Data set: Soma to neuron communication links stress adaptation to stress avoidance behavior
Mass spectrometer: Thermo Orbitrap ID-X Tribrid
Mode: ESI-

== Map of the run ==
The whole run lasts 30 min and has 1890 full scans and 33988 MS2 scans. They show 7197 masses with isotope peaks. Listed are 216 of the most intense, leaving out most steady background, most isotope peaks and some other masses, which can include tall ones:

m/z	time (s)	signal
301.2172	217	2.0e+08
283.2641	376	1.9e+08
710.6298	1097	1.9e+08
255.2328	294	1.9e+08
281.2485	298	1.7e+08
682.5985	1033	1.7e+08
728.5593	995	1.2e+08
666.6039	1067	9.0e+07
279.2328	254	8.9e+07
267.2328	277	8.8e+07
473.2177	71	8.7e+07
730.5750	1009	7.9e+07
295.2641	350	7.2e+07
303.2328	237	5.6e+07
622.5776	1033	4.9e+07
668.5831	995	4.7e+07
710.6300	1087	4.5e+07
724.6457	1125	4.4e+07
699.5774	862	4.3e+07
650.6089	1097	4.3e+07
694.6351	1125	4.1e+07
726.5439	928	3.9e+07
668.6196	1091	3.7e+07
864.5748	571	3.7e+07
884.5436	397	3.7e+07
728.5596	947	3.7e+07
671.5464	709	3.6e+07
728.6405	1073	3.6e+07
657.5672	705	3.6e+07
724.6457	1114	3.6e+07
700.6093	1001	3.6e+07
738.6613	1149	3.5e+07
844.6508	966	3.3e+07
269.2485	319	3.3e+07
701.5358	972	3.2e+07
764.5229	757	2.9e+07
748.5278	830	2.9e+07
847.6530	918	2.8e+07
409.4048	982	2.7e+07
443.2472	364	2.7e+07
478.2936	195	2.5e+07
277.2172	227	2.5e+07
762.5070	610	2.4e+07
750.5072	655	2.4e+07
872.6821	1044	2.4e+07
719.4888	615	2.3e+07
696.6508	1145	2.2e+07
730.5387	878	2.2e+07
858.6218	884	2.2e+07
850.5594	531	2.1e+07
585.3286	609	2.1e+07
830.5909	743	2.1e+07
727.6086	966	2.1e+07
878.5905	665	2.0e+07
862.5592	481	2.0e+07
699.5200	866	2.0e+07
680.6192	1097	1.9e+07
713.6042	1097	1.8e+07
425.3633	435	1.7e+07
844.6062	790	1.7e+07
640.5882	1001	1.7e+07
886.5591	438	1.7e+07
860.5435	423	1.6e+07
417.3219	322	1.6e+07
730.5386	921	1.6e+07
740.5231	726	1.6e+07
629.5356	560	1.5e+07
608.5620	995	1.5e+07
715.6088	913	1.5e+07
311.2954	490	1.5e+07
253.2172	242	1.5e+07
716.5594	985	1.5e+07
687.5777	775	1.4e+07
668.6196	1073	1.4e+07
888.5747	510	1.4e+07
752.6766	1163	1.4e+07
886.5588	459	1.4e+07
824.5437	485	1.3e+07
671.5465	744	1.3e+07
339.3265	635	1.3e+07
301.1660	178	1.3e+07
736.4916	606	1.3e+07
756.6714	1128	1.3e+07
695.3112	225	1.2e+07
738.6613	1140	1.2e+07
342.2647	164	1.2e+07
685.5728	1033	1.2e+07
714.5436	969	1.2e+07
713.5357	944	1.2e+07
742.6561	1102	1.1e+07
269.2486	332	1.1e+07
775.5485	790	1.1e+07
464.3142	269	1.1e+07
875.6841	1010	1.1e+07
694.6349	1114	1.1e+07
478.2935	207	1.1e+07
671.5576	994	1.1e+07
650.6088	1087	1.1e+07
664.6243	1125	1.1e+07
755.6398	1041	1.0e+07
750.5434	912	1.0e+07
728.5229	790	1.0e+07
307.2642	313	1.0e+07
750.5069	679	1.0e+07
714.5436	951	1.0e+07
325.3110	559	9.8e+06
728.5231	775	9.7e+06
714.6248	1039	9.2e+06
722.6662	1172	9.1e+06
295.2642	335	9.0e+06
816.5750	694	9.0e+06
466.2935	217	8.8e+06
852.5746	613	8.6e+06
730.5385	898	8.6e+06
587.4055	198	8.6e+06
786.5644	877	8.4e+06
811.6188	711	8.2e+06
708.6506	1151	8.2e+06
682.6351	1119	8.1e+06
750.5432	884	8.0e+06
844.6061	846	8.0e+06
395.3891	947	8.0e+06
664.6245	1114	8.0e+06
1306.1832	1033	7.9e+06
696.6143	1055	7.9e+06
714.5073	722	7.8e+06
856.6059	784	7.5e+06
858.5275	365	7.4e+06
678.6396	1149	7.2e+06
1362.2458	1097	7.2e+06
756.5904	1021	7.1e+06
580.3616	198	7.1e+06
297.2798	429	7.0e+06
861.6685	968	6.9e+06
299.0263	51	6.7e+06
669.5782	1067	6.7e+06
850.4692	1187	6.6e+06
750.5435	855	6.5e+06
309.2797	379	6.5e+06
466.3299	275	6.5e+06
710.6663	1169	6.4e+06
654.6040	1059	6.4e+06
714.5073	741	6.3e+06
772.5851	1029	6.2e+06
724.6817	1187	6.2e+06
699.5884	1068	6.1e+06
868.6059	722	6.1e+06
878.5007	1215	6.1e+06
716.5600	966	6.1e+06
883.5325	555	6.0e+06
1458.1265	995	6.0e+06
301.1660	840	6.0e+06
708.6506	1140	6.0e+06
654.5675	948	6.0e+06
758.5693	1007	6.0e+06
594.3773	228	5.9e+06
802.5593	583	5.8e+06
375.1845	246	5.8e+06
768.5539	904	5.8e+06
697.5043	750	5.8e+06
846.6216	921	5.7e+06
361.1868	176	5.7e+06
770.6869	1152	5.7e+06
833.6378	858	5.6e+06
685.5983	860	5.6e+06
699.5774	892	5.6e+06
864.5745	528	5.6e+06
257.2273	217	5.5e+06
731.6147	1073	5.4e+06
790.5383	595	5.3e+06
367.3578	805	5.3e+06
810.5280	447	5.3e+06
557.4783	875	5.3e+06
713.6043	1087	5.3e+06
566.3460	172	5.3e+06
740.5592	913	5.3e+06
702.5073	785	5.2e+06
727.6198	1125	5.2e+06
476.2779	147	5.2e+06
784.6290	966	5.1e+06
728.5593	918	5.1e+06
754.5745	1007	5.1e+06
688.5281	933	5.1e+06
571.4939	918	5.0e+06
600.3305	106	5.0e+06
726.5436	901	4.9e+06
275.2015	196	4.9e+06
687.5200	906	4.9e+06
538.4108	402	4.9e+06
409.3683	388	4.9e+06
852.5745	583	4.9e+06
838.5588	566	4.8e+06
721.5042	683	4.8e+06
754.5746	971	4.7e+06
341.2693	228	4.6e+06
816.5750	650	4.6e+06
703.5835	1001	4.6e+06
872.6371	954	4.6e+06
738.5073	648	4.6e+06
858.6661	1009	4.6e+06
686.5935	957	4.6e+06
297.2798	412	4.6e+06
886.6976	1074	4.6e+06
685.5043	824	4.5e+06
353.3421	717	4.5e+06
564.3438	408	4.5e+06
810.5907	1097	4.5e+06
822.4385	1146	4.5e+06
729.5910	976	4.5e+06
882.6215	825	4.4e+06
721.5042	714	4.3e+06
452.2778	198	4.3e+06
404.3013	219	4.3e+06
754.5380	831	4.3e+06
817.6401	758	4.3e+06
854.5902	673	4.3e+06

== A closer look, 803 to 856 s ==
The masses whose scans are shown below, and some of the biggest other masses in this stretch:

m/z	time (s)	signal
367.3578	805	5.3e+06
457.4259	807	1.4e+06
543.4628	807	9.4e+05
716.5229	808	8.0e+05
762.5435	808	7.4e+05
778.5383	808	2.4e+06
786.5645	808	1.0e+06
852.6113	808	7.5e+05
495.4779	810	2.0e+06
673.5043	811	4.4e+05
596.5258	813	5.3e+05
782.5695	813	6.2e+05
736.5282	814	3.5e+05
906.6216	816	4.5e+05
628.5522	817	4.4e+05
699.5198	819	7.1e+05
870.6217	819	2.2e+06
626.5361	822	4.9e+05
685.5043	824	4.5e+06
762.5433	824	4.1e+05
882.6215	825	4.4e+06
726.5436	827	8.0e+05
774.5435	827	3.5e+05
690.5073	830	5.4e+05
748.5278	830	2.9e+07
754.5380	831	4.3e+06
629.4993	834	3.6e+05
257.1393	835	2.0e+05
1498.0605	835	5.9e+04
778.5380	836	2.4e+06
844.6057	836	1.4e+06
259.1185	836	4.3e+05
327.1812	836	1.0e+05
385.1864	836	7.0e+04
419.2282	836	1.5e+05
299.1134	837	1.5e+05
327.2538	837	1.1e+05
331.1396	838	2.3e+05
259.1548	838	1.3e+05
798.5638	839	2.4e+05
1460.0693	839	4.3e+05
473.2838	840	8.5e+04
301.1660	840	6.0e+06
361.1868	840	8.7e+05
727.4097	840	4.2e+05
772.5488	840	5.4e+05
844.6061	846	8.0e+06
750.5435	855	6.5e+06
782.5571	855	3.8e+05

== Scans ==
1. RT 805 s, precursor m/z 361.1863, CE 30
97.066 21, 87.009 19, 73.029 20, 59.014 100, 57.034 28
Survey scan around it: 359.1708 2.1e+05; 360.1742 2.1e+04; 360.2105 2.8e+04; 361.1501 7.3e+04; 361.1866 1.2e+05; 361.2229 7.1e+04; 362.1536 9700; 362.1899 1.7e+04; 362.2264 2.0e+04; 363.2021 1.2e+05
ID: Ion formula C17H29O8-; adduct and structure open.
Peak formulas, by exact mass:
  57.034 C3H5O-
  59.014 C2H3O2-
  73.029 C3H5O2-
  87.009 C3H3O3-
  97.066 C6H9O-

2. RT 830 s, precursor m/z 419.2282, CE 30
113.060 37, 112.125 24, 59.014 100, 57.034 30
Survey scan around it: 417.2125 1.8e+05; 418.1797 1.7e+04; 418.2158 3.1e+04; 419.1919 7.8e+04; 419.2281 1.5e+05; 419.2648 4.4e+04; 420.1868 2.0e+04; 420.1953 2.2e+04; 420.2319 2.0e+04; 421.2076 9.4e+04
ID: Ion formula probably C20H35O9-.
Peak formulas, by exact mass:
  57.034 C3H5O-
  59.014 C2H3O2-
  113.060 C6H9O2-

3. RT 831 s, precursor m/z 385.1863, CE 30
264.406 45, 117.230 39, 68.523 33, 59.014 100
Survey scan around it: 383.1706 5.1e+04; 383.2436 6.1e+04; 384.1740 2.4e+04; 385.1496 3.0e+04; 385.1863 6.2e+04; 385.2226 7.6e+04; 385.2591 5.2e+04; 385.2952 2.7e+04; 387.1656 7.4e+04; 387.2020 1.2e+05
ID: Ion formula probably C19H29O8-. A better scan would help confirm this. The spectrum may be mixed.

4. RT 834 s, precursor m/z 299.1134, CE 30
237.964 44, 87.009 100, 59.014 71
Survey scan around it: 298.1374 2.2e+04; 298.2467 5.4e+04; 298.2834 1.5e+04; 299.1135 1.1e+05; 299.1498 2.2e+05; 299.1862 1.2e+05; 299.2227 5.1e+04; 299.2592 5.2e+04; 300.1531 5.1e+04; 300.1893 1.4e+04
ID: Ion formula C14H19O7-; adduct and structure open.
Peak formulas, by exact mass:
  59.014 C2H3O2-
  87.009 C3H3O3-

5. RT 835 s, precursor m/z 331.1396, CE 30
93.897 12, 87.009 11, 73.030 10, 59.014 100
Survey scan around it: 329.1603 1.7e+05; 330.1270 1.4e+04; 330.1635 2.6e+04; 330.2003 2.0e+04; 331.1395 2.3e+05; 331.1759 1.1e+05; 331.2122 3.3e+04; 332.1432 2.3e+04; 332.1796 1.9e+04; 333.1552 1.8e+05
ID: Ion formula C15H23O8-; adduct and structure open.
Peak formulas, by exact mass:
  59.014 C2H3O2-
  73.030 C3H5O2-
  87.009 C3H3O3-

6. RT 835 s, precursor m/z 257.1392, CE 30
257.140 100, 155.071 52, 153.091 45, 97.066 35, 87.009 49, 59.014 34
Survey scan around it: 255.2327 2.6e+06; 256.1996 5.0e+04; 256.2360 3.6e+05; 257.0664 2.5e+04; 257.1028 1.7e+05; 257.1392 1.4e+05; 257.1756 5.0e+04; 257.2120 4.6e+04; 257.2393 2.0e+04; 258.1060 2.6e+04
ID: Ion formula C13H21O5-; adduct and structure open.
Peak formulas, by exact mass:
  59.014 C2H3O2- (loss of C11H18O3)
  87.009 C3H3O3- (loss of C10H18O2)
  97.066 C6H9O- (loss of C7H12O4)
  153.091 C9H13O2- (loss of C4H8O3)
  155.071 C8H11O3- (loss of C5H10O2)
  257.140 C13H21O5- (precursor)

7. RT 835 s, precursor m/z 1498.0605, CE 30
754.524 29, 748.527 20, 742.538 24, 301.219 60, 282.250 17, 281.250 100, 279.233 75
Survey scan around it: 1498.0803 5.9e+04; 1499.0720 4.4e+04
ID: Ion formula C86H151N2O14P2-; adduct and structure open. Class: Glycerophospholipids. Another ion of the same compound would help confirm this.
Peak formulas, by exact mass:
  279.233 C18H31O2-
  281.250 C18H33O2-

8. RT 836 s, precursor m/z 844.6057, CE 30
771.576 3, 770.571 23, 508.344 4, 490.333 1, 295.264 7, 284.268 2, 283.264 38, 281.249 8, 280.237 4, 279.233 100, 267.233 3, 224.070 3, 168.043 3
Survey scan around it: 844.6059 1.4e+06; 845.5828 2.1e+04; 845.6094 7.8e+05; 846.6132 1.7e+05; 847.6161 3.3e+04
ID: The fragments point to phosphatidylcholine: PC 18:0_18:2, C44H84NO8P, [M+CH3COO]-.
Peak formulas, by exact mass:
  279.233 C18H31O2-
  281.249 C18H33O2-
  283.264 C18H35O2-
  295.264 C19H35O2-
  770.571 C43H81NO8P- (loss of C3H6O2)

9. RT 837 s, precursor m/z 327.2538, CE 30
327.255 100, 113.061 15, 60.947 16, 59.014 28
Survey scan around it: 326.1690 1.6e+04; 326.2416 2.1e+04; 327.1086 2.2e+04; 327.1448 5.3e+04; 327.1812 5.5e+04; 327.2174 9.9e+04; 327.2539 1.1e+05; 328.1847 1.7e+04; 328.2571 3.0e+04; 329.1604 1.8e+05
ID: Ion formula C19H35O4-; adduct and structure open.
Peak formulas, by exact mass:
  59.014 C2H3O2-
  113.061 C6H9O2-
  327.255 C19H35O4- (precursor)

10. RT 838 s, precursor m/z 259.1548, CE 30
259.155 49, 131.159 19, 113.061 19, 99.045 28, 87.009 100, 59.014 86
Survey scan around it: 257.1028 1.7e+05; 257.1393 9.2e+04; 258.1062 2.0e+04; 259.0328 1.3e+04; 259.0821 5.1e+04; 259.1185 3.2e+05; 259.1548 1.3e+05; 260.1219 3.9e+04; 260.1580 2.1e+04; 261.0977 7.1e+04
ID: Ion formula C13H23O5-; adduct and structure open.
Peak formulas, by exact mass:
  59.014 C2H3O2-
  87.009 C3H3O3- (loss of C10H20O2)
  99.045 C5H7O2- (loss of C8H16O3)
  113.061 C6H9O2- (loss of C7H14O3)
  259.155 C13H23O5- (precursor)

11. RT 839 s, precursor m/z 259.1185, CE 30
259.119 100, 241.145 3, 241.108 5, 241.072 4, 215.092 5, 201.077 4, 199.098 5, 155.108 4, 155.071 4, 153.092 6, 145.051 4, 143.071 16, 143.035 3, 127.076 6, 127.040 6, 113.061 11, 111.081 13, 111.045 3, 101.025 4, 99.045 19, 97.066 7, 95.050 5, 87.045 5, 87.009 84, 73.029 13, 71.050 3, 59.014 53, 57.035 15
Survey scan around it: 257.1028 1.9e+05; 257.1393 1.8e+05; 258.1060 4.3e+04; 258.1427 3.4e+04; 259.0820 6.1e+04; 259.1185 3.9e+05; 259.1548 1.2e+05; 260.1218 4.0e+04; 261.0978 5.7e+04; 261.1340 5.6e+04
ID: Ion formula C12H19O6-; adduct and structure open.
Peak formulas, by exact mass:
  57.035 C3H5O-
  59.014 C2H3O2-
  73.029 C3H5O2- (loss of C9H14O4)
  87.009 C3H3O3- (loss of C9H16O3)
  87.045 C4H7O2- (loss of C8H12O4)
  95.050 C6H7O- (loss of C6H12O5)
  97.066 C6H9O- (loss of C6H10O5)
  99.045 C5H7O2- (loss of C7H12O4)
  101.025 C4H5O3- (loss of C8H14O3)
  111.081 C7H11O- (loss of C5H8O5)
  113.061 C6H9O2- (loss of C6H10O4)
  127.040 C6H7O3- (loss of C6H12O3)
  127.076 C7H11O2- (loss of C5H8O4)
  143.071 C7H11O3- (loss of C5H8O3)
  145.051 C6H9O4- (loss of C6H10O2)
  153.092 C9H13O2- (loss of C3H6O4)
  155.071 C8H11O3- (loss of C4H8O3)
  155.108 C9H15O2- (loss of C3H4O4)
  199.098 C10H15O4- (loss of C2H4O2)
  201.077 C9H13O5- (loss of C3H6O)
  215.092 C10H15O5- (loss of C2H4O)
  241.108 C12H17O5- (loss of H2O)
  259.119 C12H19O6- (precursor)

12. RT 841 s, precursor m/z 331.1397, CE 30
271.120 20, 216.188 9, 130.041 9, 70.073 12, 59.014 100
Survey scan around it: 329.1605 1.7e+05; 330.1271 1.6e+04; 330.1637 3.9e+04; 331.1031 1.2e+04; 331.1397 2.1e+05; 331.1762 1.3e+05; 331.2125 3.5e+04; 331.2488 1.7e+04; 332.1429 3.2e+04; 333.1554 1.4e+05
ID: Ion formula C15H23O8-; adduct and structure open.
Peak formulas, by exact mass:
  59.014 C2H3O2-
  271.120 C13H19O6- (loss of C2H4O2)

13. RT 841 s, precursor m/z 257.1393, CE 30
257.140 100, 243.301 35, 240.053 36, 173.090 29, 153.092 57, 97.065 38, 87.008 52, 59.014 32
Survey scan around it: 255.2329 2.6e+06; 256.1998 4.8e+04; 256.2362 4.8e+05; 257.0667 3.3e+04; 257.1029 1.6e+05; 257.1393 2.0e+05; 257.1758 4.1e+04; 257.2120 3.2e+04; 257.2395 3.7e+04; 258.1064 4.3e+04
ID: Ion formula C13H21O5-; adduct and structure open.
Peak formulas, by exact mass:
  59.014 C2H3O2- (loss of C11H18O3)
  87.008 C3H3O3- (loss of C10H18O2)
  97.065 C6H9O- (loss of C7H12O4)
  153.092 C9H13O2- (loss of C4H8O3)
  257.140 C13H21O5- (precursor)

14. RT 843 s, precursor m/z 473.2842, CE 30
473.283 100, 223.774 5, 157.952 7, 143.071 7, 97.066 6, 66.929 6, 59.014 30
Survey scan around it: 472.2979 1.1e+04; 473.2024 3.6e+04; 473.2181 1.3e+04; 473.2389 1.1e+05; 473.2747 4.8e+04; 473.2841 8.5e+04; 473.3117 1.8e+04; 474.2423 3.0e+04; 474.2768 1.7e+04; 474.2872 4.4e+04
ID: Tentative formulas, best first: C27H41N2O3S-, score 0.11. The spectrum may be mixed.

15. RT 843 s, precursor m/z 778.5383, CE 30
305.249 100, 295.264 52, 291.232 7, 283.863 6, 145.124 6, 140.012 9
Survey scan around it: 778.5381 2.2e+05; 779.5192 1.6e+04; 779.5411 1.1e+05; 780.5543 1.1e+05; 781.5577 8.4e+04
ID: C44H77NO8P-; most likely C44H78NO8P as [M-H]-. No structure assigned. Class: Glycerophospholipids.
Peak formulas, by exact mass:
  140.012 C2H7NO4P-
  145.124 C8H17O2-
  291.232 C19H31O2-
  295.264 C19H35O2-
  305.249 C20H33O2-

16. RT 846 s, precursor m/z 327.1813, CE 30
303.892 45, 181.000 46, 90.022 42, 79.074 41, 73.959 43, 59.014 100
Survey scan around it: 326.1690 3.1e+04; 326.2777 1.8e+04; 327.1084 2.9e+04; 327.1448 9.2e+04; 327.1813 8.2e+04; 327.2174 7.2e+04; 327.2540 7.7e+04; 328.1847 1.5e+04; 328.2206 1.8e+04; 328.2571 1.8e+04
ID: Ion formula probably C17H27O6-. A better scan would help confirm this. The spectrum may be mixed.

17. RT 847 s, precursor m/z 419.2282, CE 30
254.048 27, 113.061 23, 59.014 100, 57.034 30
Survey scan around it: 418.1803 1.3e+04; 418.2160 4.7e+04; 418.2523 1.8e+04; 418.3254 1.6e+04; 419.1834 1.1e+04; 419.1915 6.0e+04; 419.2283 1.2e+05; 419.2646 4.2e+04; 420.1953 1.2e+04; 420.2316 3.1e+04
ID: Ion formula probably C20H35O9-.
Peak formulas, by exact mass:
  57.034 C3H5O-
  59.014 C2H3O2-
  113.061 C6H9O2-

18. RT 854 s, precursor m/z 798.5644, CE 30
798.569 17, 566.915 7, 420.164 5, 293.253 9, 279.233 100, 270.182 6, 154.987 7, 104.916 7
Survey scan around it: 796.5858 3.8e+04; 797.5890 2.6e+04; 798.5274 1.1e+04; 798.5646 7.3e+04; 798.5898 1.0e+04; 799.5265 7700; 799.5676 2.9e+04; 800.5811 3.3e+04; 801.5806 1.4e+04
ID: Ion formula probably C44H81NO9P-.
Possible structures for C44H82NO9P [M-H]- (probability):
  CCCCCCC=CC=CCCCCCCCC(=O)OC(COC(=O)CC)COP(=O)(O)OCCNC(=O)CCCCCCCCCCCCCCCCC (0.10)
  CCCCCC=CCC=CCCCCCCCC(=O)OCC(COP(=O)(O)OCCNC(=O)CCCCCCC)OC(=O)CCCCCCCCCCCC (0.05)
  CCCCCC=CCC=CCCCCCCCC(=O)OCC(COP(=O)(O)OCCNC(=O)CCCCC)OC(=O)CCCCCCCCCCCCCC (0.05)
  not listed (0.80)
Peak formulas, by exact mass:
  279.233 C18H31O2-
  798.569 C44H81NO9P- (precursor)

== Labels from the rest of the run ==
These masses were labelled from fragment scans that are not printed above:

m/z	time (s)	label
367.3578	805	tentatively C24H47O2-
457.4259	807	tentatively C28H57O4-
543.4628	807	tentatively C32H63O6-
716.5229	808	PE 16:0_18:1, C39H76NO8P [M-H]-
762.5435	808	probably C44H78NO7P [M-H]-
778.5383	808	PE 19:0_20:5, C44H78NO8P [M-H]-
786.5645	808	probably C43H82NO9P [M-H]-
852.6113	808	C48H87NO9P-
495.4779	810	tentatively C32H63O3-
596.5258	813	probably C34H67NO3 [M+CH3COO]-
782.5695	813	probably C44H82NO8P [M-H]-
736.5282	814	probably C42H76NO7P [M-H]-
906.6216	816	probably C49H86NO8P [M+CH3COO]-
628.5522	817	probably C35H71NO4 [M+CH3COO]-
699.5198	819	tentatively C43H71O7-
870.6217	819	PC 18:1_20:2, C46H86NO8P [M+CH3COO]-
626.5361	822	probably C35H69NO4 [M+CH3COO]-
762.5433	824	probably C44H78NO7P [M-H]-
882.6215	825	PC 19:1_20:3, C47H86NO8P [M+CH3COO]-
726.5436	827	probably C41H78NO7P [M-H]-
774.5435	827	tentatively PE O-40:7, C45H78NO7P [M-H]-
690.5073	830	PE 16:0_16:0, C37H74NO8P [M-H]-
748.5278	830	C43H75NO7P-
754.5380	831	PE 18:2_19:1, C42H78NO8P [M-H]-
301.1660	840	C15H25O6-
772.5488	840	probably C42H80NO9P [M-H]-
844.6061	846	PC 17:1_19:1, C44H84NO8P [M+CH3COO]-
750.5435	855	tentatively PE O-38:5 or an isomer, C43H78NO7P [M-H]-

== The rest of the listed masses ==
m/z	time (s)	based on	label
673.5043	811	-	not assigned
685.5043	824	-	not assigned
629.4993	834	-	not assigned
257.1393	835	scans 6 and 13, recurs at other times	C13H21O5- (perhaps background, or a peak's tail)
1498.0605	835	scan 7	probably C86H151N2O14P2-
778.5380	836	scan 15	probably C44H78NO8P [M-H]-
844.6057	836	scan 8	PC 18:0_18:2, C44H84NO8P [M+CH3COO]-
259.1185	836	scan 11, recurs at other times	C12H19O6- (perhaps background, or a peak's tail)
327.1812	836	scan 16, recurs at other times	tentatively C17H27O6- (the spectrum may be mixed) (perhaps background, or a peak's tail)
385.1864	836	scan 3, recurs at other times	tentatively C19H29O8- (the spectrum may be mixed) (perhaps background, or a peak's tail)
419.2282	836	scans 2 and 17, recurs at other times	tentatively C20H35O9- (perhaps background, or a peak's tail)
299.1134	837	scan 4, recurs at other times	C14H19O7- (perhaps background, or a peak's tail)
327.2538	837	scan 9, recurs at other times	C19H35O4- (perhaps background, or a peak's tail)
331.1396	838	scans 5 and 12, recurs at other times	C15H23O8- (perhaps background, or a peak's tail)
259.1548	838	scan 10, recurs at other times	C13H23O5- (perhaps background, or a peak's tail)
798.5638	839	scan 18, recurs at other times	tentatively C44H81NO9P- (perhaps background, or a peak's tail)
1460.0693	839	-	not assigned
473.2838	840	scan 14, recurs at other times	not assigned (perhaps background, or a peak's tail)
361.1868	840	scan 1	C17H29O8-
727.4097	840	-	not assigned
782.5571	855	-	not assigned